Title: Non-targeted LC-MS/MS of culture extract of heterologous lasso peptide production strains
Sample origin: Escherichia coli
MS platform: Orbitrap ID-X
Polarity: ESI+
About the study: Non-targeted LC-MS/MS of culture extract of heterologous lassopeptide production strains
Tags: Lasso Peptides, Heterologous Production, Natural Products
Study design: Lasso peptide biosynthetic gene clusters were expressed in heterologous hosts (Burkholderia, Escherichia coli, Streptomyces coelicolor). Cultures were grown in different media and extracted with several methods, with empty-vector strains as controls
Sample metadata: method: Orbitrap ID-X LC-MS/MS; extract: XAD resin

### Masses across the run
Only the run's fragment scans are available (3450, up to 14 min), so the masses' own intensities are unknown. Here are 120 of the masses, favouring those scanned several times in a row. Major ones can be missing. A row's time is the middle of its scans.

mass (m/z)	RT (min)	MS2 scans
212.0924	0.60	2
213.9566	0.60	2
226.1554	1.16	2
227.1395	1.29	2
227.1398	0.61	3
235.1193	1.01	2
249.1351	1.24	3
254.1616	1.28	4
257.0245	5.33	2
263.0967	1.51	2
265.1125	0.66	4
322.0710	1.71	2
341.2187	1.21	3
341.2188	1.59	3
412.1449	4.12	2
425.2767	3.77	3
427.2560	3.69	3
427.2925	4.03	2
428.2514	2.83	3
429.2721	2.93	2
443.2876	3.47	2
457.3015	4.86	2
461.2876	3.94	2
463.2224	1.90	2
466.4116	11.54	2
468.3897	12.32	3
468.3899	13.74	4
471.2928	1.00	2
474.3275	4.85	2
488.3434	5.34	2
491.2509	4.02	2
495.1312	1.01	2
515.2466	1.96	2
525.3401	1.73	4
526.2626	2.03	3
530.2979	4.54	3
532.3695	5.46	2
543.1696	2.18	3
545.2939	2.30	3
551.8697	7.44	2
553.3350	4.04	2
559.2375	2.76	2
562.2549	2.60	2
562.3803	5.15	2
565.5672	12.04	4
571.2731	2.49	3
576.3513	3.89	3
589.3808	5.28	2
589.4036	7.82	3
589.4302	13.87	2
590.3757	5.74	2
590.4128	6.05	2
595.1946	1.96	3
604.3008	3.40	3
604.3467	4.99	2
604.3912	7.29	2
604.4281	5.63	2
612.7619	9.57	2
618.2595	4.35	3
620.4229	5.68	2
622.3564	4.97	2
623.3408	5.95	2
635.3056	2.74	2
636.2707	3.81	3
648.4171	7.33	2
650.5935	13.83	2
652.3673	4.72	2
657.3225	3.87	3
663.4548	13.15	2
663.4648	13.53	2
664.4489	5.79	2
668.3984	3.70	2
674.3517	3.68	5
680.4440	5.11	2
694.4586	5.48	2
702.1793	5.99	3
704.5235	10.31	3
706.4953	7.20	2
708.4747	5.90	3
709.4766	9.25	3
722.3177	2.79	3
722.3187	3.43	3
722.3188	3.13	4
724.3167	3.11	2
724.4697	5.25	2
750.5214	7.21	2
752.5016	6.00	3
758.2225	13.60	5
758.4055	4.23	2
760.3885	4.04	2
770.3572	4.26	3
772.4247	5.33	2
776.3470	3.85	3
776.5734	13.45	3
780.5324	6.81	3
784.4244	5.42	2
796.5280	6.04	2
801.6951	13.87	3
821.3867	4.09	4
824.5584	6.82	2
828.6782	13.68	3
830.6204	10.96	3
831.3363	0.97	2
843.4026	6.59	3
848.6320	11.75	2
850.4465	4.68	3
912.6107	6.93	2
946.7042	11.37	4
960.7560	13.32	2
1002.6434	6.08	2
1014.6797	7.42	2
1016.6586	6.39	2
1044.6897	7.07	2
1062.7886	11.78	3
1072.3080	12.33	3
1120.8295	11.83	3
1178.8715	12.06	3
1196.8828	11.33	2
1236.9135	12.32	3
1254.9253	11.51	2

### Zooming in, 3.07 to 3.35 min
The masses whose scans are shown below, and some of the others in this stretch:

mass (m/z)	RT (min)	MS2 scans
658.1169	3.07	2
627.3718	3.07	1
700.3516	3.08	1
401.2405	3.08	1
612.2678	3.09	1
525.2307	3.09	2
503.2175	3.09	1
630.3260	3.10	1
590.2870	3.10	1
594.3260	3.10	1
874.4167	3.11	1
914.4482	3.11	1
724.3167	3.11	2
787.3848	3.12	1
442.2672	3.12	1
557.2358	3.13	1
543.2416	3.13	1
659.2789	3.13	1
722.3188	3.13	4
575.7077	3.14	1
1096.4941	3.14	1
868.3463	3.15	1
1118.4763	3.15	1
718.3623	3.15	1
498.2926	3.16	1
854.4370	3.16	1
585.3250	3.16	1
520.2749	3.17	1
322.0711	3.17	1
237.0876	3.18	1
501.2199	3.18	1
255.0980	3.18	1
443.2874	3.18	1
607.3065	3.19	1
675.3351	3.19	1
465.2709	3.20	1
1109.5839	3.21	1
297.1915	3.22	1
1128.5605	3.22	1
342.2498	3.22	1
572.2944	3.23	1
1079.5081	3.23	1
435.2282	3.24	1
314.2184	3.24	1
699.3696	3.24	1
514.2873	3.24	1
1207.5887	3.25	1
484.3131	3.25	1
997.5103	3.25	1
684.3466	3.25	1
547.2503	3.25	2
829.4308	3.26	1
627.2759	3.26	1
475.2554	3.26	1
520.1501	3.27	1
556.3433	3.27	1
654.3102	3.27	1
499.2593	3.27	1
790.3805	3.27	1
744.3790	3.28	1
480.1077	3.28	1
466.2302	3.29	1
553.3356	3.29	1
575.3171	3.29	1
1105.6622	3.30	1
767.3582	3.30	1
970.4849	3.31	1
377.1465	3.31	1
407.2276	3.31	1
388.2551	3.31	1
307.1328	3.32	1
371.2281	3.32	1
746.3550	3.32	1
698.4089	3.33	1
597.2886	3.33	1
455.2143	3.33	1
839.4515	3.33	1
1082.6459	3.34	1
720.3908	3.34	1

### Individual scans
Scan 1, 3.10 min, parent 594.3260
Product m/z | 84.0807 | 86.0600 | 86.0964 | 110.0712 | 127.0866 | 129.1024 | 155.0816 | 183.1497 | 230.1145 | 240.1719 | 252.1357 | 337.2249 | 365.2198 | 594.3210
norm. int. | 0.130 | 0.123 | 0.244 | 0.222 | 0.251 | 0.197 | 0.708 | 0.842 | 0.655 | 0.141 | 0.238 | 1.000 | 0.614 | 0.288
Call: Tentatively CCC(C)C(NC(=O)C1CCCN1C(=O)CNC(=O)C1CCCN1)C(=O)N1CCCC1C(=O)NC(CC(N)=O)C(=O)O or a related isomer (C27H43N7O8, [M+H]+).
Possible structures for C27H43N7O8 [M+H]+ (probability):
CCC(C)C(NC(=O)C1CCCN1C(=O)CNC(=O)C1CCCN1)C(=O)N1CCCC1C(=O)NC(CC(N)=O)C(=O)O, p=39%
CC(C)CC(NC(=O)C1CCCN1C(=O)CNC(=O)C1CCCN1)C(=O)N1CCCC1C(=O)NC(CC(N)=O)C(=O)O (in silico), p=4%
other, p=57%

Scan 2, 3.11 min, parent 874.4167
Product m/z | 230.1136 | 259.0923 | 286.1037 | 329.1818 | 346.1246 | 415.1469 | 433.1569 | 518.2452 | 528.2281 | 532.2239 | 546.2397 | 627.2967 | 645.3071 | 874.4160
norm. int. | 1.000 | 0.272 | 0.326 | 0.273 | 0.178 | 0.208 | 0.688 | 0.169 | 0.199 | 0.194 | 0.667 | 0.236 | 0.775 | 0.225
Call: Best ion formula, uncertain: C36H60N9O16+.

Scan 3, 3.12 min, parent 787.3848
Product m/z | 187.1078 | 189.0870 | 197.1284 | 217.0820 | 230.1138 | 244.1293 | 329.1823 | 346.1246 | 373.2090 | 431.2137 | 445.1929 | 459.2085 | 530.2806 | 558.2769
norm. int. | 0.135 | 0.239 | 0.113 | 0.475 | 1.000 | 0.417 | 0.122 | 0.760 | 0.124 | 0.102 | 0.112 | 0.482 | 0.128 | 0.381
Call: Unknown.

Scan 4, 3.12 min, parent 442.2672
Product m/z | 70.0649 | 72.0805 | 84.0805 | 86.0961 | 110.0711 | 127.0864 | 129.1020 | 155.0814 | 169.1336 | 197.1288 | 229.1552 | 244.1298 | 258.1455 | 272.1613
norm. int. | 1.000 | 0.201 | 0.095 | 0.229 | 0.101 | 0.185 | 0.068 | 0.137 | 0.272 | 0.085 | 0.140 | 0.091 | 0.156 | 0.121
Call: Assigned product ions: 169.1336 C9H17N2O+, 86.0961 C5H12N+, 72.0805 C4H10N+, 70.0649 C4H8N+. Tentatively CCC(C)C(N)C(=O)N1CCCC1C(=O)NCC(=O)NC(C(=O)NCC(=O)O)C(C)C or a related isomer (C20H35N5O6, [M+H]+). Likely class: Polypeptides.

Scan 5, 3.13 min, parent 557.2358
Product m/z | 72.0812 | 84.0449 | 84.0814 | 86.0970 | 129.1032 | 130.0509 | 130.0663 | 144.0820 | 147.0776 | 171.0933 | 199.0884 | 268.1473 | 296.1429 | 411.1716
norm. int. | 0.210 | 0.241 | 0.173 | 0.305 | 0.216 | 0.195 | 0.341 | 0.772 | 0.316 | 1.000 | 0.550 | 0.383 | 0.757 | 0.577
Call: Small ions: 86.0970 C5H12N+, 84.0814 C5H10N+, 84.0449 C4H6NO+, 72.0812 C4H10N+. Commonly read as 86.0970 (leucine or isoleucine immonium), 84.0814 (lysine or pipecolate immonium), 84.0449 (glutamate or glutamine fragment), though other structures fit.

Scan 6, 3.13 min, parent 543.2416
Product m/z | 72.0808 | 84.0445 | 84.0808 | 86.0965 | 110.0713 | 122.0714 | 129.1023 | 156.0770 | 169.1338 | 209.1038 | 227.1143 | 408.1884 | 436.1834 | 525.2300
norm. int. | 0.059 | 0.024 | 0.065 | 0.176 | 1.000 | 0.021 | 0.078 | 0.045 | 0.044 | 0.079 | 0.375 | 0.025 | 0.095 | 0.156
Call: Precursor loses H2O to 525.2300. Small ions: 129.1023 C6H13N2O+, 110.0713 C5H8N3+, 86.0965 C5H12N+, 84.0808 C5H10N+, 72.0808 C4H10N+. Commonly read as 110.0713 (histidine immonium), 86.0965 (leucine or isoleucine immonium), though other structures fit. Candidate ion formulas, none certain: C22H35N6O10+, score 0.28.

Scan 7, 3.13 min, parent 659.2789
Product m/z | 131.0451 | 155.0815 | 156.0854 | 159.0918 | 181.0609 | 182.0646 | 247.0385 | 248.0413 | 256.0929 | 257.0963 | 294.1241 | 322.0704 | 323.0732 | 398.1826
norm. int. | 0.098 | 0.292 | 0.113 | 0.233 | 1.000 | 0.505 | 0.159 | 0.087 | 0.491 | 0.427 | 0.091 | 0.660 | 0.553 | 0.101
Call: Tentatively NC(=O)CCC(NC(=O)C(CC(=O)O)NC(=O)C(Cc1c[nH]c2ccccc12)NC(=O)C1CCCN1C(=O)C(N)CC(N)=O)C(=O)O or a related isomer (C29H38N8O10, [M+H]+). Likely class: Polypeptides. A better scan would help confirm this.

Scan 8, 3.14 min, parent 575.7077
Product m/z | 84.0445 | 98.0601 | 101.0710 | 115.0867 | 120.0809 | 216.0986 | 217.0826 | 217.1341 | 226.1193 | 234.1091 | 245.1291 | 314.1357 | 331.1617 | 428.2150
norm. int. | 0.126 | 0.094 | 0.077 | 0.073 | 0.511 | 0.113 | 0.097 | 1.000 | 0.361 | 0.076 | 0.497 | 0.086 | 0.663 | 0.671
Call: Small ions: 120.0809 C8H10N+, 115.0867 C5H11N2O+, 101.0710 C4H9N2O+, 98.0601 C5H8NO+, 84.0445 C4H6NO+. Commonly read as 120.0809 (phenylalanine immonium), though other structures fit.

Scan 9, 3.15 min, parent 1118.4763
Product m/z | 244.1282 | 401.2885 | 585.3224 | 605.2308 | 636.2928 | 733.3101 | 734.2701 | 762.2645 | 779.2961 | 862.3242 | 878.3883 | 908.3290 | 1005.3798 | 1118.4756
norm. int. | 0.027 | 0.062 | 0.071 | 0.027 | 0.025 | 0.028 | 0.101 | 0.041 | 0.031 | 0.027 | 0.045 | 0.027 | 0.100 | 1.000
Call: No annotation.

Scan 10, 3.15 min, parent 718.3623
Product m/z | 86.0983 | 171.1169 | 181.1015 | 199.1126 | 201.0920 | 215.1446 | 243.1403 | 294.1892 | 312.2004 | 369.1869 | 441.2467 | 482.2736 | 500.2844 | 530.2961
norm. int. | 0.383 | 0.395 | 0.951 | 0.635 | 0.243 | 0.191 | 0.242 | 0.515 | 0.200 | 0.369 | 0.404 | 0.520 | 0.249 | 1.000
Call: Ion C30H52N7O13+, likely [M+H]+ of C30H51N7O13; structure open. A better scan would help confirm this.

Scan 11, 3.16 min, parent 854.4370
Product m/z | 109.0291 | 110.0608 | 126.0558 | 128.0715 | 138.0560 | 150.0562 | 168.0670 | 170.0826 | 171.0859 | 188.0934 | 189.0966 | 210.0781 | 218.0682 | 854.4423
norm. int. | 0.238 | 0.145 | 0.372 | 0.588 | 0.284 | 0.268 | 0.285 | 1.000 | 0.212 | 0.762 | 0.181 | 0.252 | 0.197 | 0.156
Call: Small ions: 110.0608 C6H8NO+, 109.0291 C6H5O2+.

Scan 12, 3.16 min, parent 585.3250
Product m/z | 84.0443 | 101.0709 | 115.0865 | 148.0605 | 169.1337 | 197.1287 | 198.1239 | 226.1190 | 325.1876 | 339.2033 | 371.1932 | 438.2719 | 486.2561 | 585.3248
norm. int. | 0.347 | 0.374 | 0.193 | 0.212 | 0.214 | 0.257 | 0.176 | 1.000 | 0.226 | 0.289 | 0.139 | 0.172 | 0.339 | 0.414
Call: Assigned ions: 486.2561 C21H36N5O8+, 226.1190 C10H16N3O3+, 101.0709 C4H9N2O+, 84.0443 C4H6NO+. Tentatively CC(C)CC(NC(=O)C(CCC(N)=O)NC(=O)C1CCCN1C(=O)C(N)C(C)C)C(=O)NC(CCC(=O)O)C(=O)O or a related isomer (C26H44N6O9, [M+H]+). Likely class: Polypeptides.
Possible structures for C26H44N6O9 [M+H]+ (probability):
CC(C)CC(NC(=O)C(CCC(N)=O)NC(=O)C1CCCN1C(=O)C(N)C(C)C)C(=O)NC(CCC(=O)O)C(=O)O, p=22%
CCC(C)C(NC(=O)C(CCC(N)=O)NC(=O)C1CCCN1C(=O)C(N)C(C)C)C(=O)NC(CCC(=O)O)C(=O)O (in silico), p=4%
other, p=74%

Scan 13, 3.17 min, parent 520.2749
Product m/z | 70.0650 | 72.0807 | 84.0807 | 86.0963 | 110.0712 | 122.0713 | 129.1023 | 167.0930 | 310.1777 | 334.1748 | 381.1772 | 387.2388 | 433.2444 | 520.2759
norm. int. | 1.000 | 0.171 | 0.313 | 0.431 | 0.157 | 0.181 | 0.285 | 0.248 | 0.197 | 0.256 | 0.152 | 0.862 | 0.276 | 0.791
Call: Ion C25H38N5O7+, likely [M+H]+ of C25H37N5O7; structure open. A better scan would help confirm this.

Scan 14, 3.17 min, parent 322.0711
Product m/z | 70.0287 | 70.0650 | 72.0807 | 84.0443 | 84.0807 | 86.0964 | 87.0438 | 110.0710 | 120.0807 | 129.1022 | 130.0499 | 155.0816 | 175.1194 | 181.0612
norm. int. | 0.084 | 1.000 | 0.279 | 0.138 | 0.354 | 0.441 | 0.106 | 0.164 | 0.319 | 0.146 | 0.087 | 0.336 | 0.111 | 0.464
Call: Small ions: 155.0816 C7H11N2O2+, 120.0807 C8H10N+, 86.0964 C5H12N+, 84.0807 C5H10N+, 70.0650 C4H8N+. Commonly read as 120.0807 (phenylalanine immonium), 86.0964 (leucine or isoleucine immonium), 84.0807 (lysine or pipecolate immonium), though other structures fit. Candidate ion formulas, none certain: C10H16N3O7S+, score 0.74. Top candidate: [M+H]+ of C10H15N3O7S.

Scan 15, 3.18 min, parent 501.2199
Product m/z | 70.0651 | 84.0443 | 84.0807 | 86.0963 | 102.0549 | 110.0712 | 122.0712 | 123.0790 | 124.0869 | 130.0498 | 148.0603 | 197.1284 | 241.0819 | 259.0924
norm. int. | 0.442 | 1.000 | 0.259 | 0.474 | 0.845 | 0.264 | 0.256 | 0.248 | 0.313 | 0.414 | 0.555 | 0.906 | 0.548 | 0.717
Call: Fragment formulas: 197.1284 C10H17N2O2+, 102.0549 C4H8NO2+, 84.0443 C4H6NO+. Ion C21H33N4O10+, likely [M+H]+ of C21H32N4O10; structure open.
Possible structures for C21H32N4O10 [M+H]+ (probability):
CC(C)CC(NC(=O)C1CCC(=O)N1)C(=O)NC(CCC(=O)O)C(=O)NC(CCC(=O)O)C(=O)O (in silico), p=13%
CCC(C)C(NC(=O)C1CCC(=O)N1)C(=O)NC(CCC(=O)O)C(=O)NC(CCC(=O)O)C(=O)O (in silico), p=5%
other, p=82%

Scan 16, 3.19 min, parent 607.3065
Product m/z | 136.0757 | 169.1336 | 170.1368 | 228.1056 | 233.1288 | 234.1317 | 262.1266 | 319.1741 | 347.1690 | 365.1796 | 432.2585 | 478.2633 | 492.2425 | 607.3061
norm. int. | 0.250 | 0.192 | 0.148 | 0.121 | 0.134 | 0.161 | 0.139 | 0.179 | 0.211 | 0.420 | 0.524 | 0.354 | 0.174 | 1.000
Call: Appears at about the same time as scan 12, and the two masses fit one molecule, C26H44N6O9, as [M+H]+ there and [M+Na]+ here. So this ion is probably C26H44N6NaO9+.

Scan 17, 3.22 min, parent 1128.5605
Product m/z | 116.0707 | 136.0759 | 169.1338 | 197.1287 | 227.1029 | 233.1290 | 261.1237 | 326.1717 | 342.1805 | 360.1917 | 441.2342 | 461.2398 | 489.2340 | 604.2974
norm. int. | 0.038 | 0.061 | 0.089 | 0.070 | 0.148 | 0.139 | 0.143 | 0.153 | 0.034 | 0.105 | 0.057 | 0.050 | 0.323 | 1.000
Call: Small ions: 169.1338 C9H17N2O+, 136.0759 C8H10NO+.

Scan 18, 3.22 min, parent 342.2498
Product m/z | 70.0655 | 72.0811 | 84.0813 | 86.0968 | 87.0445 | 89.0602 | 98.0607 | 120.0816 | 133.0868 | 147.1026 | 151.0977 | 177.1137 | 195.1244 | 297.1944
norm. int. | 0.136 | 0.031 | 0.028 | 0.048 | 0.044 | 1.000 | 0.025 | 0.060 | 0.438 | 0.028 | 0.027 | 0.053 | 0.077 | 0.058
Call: Assigned ions: 89.0602 C4H9O2+, 87.0445 C4H7O2+. Ion C15H36NO7+, likely [M+NH4]+ of C15H32O7; structure open.
Possible structures for C15H32O7 [M+NH4]+ (probability):
CC(C)OCCOCCOCCOCCOCCOCCO, p=14%
CCCOCCOCCOCCOCCOCCOCCO, p=5%
other, p=81%

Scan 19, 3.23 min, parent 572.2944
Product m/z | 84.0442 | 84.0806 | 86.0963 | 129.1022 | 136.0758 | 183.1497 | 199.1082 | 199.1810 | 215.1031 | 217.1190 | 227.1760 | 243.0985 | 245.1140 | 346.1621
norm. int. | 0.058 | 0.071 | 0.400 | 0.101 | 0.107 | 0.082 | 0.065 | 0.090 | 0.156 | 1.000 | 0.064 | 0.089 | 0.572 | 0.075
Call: Small ions: 136.0758 C8H10NO+, 129.1022 C6H13N2O+, 86.0963 C5H12N+, 84.0806 C5H10N+, 84.0442 C4H6NO+. Commonly read as 86.0963 (leucine or isoleucine immonium), though other structures fit.

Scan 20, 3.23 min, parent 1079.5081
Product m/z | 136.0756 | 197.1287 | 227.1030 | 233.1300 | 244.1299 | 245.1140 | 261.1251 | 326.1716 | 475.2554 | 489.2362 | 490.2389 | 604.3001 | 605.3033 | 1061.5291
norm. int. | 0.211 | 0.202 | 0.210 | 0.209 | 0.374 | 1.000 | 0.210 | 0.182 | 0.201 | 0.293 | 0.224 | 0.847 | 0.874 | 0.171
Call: Small ions: 136.0756 C8H10NO+. Commonly read as 136.0756 (tyrosine immonium), though other structures fit.

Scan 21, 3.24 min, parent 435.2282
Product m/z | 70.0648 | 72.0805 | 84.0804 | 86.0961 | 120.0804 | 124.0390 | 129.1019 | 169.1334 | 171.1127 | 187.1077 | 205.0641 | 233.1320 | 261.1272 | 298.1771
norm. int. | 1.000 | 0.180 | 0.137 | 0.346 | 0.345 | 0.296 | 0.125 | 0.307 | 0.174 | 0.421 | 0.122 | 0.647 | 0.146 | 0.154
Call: Best ion formula, uncertain: C18H35N4O6S+. Another ion of the same compound would help confirm this.

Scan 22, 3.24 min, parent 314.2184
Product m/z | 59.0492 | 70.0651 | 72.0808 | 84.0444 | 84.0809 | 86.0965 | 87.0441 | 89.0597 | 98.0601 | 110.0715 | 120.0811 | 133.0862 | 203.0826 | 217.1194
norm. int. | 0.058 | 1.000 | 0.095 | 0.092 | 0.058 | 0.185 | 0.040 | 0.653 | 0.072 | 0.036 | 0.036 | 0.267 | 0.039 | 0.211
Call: Best ion formula, uncertain: C13H32NO7+. A better scan would help confirm this.

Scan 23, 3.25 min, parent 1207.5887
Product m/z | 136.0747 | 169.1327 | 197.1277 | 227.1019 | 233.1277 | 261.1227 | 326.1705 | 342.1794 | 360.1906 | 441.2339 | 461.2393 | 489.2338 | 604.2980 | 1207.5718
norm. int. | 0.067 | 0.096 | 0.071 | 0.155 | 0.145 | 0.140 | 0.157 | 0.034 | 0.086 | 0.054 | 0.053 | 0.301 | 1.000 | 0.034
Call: Composition C58H83N10O18+; not identified further. Much of the strong signal is not assigned to this ion.

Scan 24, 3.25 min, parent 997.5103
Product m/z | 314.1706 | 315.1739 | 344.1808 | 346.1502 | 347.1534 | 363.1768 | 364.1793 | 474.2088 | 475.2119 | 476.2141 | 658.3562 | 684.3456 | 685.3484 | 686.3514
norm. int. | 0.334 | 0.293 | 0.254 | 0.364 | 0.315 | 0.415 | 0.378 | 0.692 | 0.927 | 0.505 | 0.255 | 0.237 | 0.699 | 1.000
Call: Best ion formula, uncertain: C46H69N12O13+. A better scan would help confirm this.

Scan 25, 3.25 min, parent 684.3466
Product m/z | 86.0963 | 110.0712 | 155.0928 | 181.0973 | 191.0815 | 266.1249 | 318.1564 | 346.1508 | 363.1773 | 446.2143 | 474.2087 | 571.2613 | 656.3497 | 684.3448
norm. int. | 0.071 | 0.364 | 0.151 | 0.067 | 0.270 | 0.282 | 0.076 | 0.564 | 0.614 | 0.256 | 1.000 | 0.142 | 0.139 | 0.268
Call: Precursor loses CO to 656.3497. Best ion formula, uncertain: C32H46N9O8+.

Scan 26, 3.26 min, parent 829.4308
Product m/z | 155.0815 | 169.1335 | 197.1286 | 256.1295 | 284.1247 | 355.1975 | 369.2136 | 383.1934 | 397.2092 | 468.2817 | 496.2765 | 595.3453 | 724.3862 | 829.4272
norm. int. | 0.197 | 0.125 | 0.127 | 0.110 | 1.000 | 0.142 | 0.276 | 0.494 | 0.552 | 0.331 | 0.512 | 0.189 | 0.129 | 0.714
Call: Best ion formula, uncertain: C36H61N8O14+.

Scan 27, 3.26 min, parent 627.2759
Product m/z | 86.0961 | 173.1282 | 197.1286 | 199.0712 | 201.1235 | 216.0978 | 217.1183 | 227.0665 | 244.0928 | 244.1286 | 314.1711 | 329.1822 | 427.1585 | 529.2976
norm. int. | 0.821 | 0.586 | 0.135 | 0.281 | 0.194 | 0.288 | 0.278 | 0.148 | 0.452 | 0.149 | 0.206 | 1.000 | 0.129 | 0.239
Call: Precursor loses H3PO4 to 529.2976. Best ion formula, uncertain: C23H44N6O12P+. A better scan would help confirm this.

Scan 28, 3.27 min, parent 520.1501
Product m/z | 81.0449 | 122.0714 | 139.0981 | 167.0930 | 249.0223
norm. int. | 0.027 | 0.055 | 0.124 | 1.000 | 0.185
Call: Small ions: 139.0981 C6H11N4+, 122.0714 C6H8N3+. Candidate ion formulas, none certain: C22H26N5O8S+, score 0.12.

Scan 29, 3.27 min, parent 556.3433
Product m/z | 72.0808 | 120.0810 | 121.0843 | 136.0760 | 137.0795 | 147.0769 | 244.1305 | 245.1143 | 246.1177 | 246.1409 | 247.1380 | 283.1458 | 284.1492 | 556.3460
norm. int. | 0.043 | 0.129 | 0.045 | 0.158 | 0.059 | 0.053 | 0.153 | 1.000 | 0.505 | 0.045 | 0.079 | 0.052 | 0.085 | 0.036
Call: Small ions: 147.0769 C5H11N2O3+, 136.0760 C8H10NO+, 120.0810 C8H10N+. Commonly read as 136.0760 (tyrosine immonium), though other structures fit.

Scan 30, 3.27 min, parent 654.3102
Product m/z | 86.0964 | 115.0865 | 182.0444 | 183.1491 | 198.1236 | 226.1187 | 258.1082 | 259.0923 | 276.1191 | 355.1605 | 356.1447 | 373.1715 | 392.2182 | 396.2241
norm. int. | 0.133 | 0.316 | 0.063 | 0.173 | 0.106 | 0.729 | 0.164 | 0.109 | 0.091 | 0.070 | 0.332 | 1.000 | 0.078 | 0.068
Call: Ion C28H44N7O11+, likely [M+H]+ of C28H43N7O11; structure open. Likely class: Polypeptides.

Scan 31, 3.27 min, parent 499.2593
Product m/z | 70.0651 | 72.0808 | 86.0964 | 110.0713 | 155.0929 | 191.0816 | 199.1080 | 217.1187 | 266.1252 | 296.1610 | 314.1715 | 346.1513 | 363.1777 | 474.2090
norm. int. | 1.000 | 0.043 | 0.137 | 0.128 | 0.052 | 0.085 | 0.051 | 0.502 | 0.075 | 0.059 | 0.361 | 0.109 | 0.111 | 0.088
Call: Small ions: 155.0929 C6H11N4O+, 110.0713 C5H8N3+, 86.0964 C5H12N+, 70.0651 C4H8N+. Commonly read as 70.0651 (proline immonium), though other structures fit. Candidate ion formulas, none certain: C23H39N4O6S+, score 0.09.

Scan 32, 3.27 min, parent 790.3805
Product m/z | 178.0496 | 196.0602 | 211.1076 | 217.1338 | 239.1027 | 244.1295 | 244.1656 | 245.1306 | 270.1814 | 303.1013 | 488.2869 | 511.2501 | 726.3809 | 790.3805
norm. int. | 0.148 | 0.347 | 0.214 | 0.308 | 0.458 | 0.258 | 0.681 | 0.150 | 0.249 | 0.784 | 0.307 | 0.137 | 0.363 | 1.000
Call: Fragment formulas: 726.3809 C36H52N7O9+, 244.1656 C11H22N3O3+, 239.1027 C11H15N2O4+, 196.0602 C9H10NO4+. Best ion formula, uncertain: C37H56N7O10S+.

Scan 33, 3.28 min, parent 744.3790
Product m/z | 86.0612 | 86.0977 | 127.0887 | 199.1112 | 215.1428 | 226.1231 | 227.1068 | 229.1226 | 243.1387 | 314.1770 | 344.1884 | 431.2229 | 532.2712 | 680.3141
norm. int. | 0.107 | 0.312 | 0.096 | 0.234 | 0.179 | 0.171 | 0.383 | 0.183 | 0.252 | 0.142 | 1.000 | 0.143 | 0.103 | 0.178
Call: Fragment formulas: 680.3141 C31H46N5O12+, 243.1387 C16H19O2+, 229.1226 C15H17O2+, 227.1068 C15H15O2+, 215.1428 C15H19O+, 199.1112 C14H15O+. Best ion formula, uncertain: C32H54N7O13+.

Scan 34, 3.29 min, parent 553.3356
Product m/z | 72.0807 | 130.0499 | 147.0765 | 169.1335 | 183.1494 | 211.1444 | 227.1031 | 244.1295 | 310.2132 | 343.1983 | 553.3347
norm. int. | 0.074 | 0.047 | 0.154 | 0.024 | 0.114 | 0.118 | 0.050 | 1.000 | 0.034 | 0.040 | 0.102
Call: Assigned ions: 244.1295 C10H18N3O4+, 211.1444 C11H19N2O2+, 183.1494 C10H19N2O+, 147.0765 C5H11N2O3+. Tentatively CC(C)CC(N)C(=O)N1CCCC1C(=O)NC(C(=O)N1CCCC1C(=O)NC(CCC(N)=O)C(=O)O)C(C)C or a related isomer (C26H44N6O7, [M+H]+).

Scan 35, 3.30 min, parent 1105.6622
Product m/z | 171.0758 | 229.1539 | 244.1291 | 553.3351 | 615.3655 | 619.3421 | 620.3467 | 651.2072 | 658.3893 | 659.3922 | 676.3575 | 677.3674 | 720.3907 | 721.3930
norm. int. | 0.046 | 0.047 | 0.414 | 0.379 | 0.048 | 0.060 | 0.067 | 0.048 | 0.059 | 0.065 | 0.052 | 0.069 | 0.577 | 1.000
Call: Appears at about the same time as scan 34, and together they fit one molecule, C26H44N6O7, as [M+H]+ there and [2M+H]+ here. The ion is then C52H89N12O14+.
Possible structures for C26H44N6O7 [2M+H]+ (probability):
CC(C)CC(N)C(=O)N1CCCC1C(=O)NC(C(=O)N1CCCC1C(=O)NC(CCC(N)=O)C(=O)O)C(C)C, p=29%
CCC(C)C(N)C(=O)N1CCCC1C(=O)NC(C(=O)N1CCCC1C(=O)NC(CCC(N)=O)C(=O)O)C(C)C (in silico), p=5%
other, p=66%

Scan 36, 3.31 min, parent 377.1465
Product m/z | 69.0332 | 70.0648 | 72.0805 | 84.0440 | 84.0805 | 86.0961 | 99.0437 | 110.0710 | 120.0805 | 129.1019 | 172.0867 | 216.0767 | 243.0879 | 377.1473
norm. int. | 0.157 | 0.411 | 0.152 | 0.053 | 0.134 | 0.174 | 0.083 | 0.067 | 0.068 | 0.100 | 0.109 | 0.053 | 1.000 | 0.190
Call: Tentatively Riboflavin, Cc1cc2nc3c(=O)[nH]c(=O)nc-3n(CC(O)C(O)C(O)CO)c2cc1C (C17H20N4O6, [M+H]+). Likely class: Pteridines and derivatives.
Possible structures for C17H20N4O6 [M+H]+ (probability):
Riboflavin, Cc1cc2nc3c(=O)[nH]c(=O)nc-3n(CC(O)C(O)C(O)CO)c2cc1C, p=70%
Cc1cc2nc(-c3nnco3)c(=O)n(CC(O)C(O)C(O)CO)c2cc1C, p=8%
Cc1cccc2c1nc1c(=O)n(C)c(=O)nc-1n2CC(O)C(O)C(O)CO, p=7%
Cc1cc2nc3[nH]c(=O)n(CC(O)C(O)C(O)CO)c(=O)c3nc2cc1C, p=6%
other, p=9%

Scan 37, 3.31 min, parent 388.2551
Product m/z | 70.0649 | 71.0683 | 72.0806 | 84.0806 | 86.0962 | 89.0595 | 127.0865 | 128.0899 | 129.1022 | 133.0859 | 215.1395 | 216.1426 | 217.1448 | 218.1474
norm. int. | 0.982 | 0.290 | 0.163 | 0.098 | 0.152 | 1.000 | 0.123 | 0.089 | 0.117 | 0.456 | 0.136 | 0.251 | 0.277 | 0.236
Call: Best ion formula, uncertain: C16H38NO9+.

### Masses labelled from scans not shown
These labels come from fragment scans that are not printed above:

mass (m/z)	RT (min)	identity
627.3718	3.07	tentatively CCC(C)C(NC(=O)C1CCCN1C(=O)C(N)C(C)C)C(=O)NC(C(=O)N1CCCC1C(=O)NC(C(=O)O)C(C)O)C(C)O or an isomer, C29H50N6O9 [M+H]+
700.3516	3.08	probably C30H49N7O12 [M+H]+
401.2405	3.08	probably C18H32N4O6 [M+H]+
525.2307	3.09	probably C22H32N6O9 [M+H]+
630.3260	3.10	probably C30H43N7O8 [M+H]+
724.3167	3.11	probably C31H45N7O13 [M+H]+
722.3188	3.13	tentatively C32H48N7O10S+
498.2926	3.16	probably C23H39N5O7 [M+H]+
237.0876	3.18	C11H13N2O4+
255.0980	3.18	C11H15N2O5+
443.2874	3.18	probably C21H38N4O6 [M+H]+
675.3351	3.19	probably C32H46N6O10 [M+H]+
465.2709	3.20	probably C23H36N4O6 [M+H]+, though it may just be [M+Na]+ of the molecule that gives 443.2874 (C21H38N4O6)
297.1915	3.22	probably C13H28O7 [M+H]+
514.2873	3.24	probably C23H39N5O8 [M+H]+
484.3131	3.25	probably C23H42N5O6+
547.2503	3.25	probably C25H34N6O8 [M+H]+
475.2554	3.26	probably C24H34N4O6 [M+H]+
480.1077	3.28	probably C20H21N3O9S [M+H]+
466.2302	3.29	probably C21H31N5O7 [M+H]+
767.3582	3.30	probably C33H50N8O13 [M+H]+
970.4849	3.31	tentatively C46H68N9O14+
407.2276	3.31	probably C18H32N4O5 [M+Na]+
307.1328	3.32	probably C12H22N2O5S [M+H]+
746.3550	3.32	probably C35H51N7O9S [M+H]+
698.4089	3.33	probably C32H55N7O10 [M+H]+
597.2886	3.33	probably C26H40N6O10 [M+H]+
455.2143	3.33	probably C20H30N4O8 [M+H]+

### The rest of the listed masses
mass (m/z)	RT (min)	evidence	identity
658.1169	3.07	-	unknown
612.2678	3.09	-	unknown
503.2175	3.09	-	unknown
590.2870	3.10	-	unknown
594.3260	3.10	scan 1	tentatively CCC(C)C(NC(=O)C1CCCN1C(=O)CNC(=O)C1CCCN1)C(=O)N1CCCC1C(=O)NC(CC(N)=O)C(=O)O or an isomer, C27H43N7O8 [M+H]+
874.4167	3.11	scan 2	tentatively C36H60N9O16+
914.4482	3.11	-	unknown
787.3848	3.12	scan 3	unknown
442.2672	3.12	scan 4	tentatively CCC(C)C(N)C(=O)N1CCCC1C(=O)NCC(=O)NC(C(=O)NCC(=O)O)C(C)C or an isomer, C20H35N5O6 [M+H]+
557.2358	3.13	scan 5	unknown
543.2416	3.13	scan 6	unknown
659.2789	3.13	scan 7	tentatively NC(=O)CCC(NC(=O)C(CC(=O)O)NC(=O)C(Cc1c[nH]c2ccccc12)NC(=O)C1CCCN1C(=O)C(N)CC(N)=O)C(=O)O or an isomer, C29H38N8O10 [M+H]+
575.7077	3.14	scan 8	unknown
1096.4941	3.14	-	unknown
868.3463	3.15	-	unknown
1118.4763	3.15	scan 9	unknown
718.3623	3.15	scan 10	probably C30H51N7O13 [M+H]+
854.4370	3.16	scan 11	unknown
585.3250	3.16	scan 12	tentatively CC(C)CC(NC(=O)C(CCC(N)=O)NC(=O)C1CCCN1C(=O)C(N)C(C)C)C(=O)NC(CCC(=O)O)C(=O)O or an isomer, C26H44N6O9 [M+H]+
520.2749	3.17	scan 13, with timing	probably C25H37N5O7 [M+H]+, though it may just be [M+Na]+ of the molecule that gives 498.2926 (C23H39N5O7)
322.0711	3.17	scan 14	unknown
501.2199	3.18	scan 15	probably C21H32N4O10 [M+H]+
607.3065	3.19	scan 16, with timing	probably [M+Na]+ of the molecule that gives 585.3250 (C26H44N6O9)
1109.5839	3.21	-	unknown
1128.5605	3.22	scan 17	unknown
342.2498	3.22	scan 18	probably C15H32O7 [M+NH4]+
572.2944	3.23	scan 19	unknown
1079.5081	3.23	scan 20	unknown
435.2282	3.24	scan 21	tentatively C18H35N4O6S+
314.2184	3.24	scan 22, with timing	probably [M+NH4]+ of the molecule that gives 297.1915 (C13H28O7)
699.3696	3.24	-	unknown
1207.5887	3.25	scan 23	probably C58H83N10O18+ (the spectrum may be mixed)
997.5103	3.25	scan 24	tentatively C46H69N12O13+
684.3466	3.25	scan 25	tentatively C32H46N9O8+
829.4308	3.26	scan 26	tentatively C36H61N8O14+
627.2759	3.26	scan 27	tentatively C23H44N6O12P+
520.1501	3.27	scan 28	unknown
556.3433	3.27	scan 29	unknown
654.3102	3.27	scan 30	probably C28H43N7O11 [M+H]+
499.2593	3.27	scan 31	unknown
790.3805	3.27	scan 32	tentatively C37H56N7O10S+
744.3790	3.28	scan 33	tentatively C32H54N7O13+
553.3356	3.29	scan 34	tentatively CC(C)CC(N)C(=O)N1CCCC1C(=O)NC(C(=O)N1CCCC1C(=O)NC(CCC(N)=O)C(=O)O)C(C)C or an isomer, C26H44N6O7 [M+H]+
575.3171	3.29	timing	probably [M+Na]+ of the molecule that gives 553.3356 (C26H44N6O7)
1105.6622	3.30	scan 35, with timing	probably [2M+H]+ of the molecule that gives 553.3356 (C26H44N6O7)
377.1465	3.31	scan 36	tentatively Riboflavin, C17H20N4O6 [M+H]+
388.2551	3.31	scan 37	tentatively C16H38NO9+
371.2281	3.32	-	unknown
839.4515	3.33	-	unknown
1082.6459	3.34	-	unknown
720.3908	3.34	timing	probably [M+Na]+ of the molecule that gives 698.4089 (C32H55N7O10)

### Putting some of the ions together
- At 3.16 min, 2 masses probably come from one molecule, tentatively CC(C)CC(NC(=O)C(CCC(N)=O)NC(=O)C1CCCN1C(=O)C(N)C(C)C)C(=O)NC(CCC(=O)O)C(=O)O or an isomer (C26H44N6O9): 585.3250 [M+H]+ and 607.3065 [M+Na]+.
- At 3.22 min, 2 masses probably come from one molecule, C13H28O7: 297.1915 [M+H]+ and 314.2184 [M+NH4]+.
- At 3.29 min, 3 masses probably come from one molecule, tentatively CC(C)CC(N)C(=O)N1CCCC1C(=O)NC(C(=O)N1CCCC1C(=O)NC(CCC(N)=O)C(=O)O)C(C)C or an isomer (C26H44N6O7): 553.3356 [M+H]+, 575.3171 [M+Na]+ and 1105.6622 [2M+H]+.
- At 3.33 min, 2 masses probably come from one molecule, C32H55N7O10: 698.4089 [M+H]+ and 720.3908 [M+Na]+.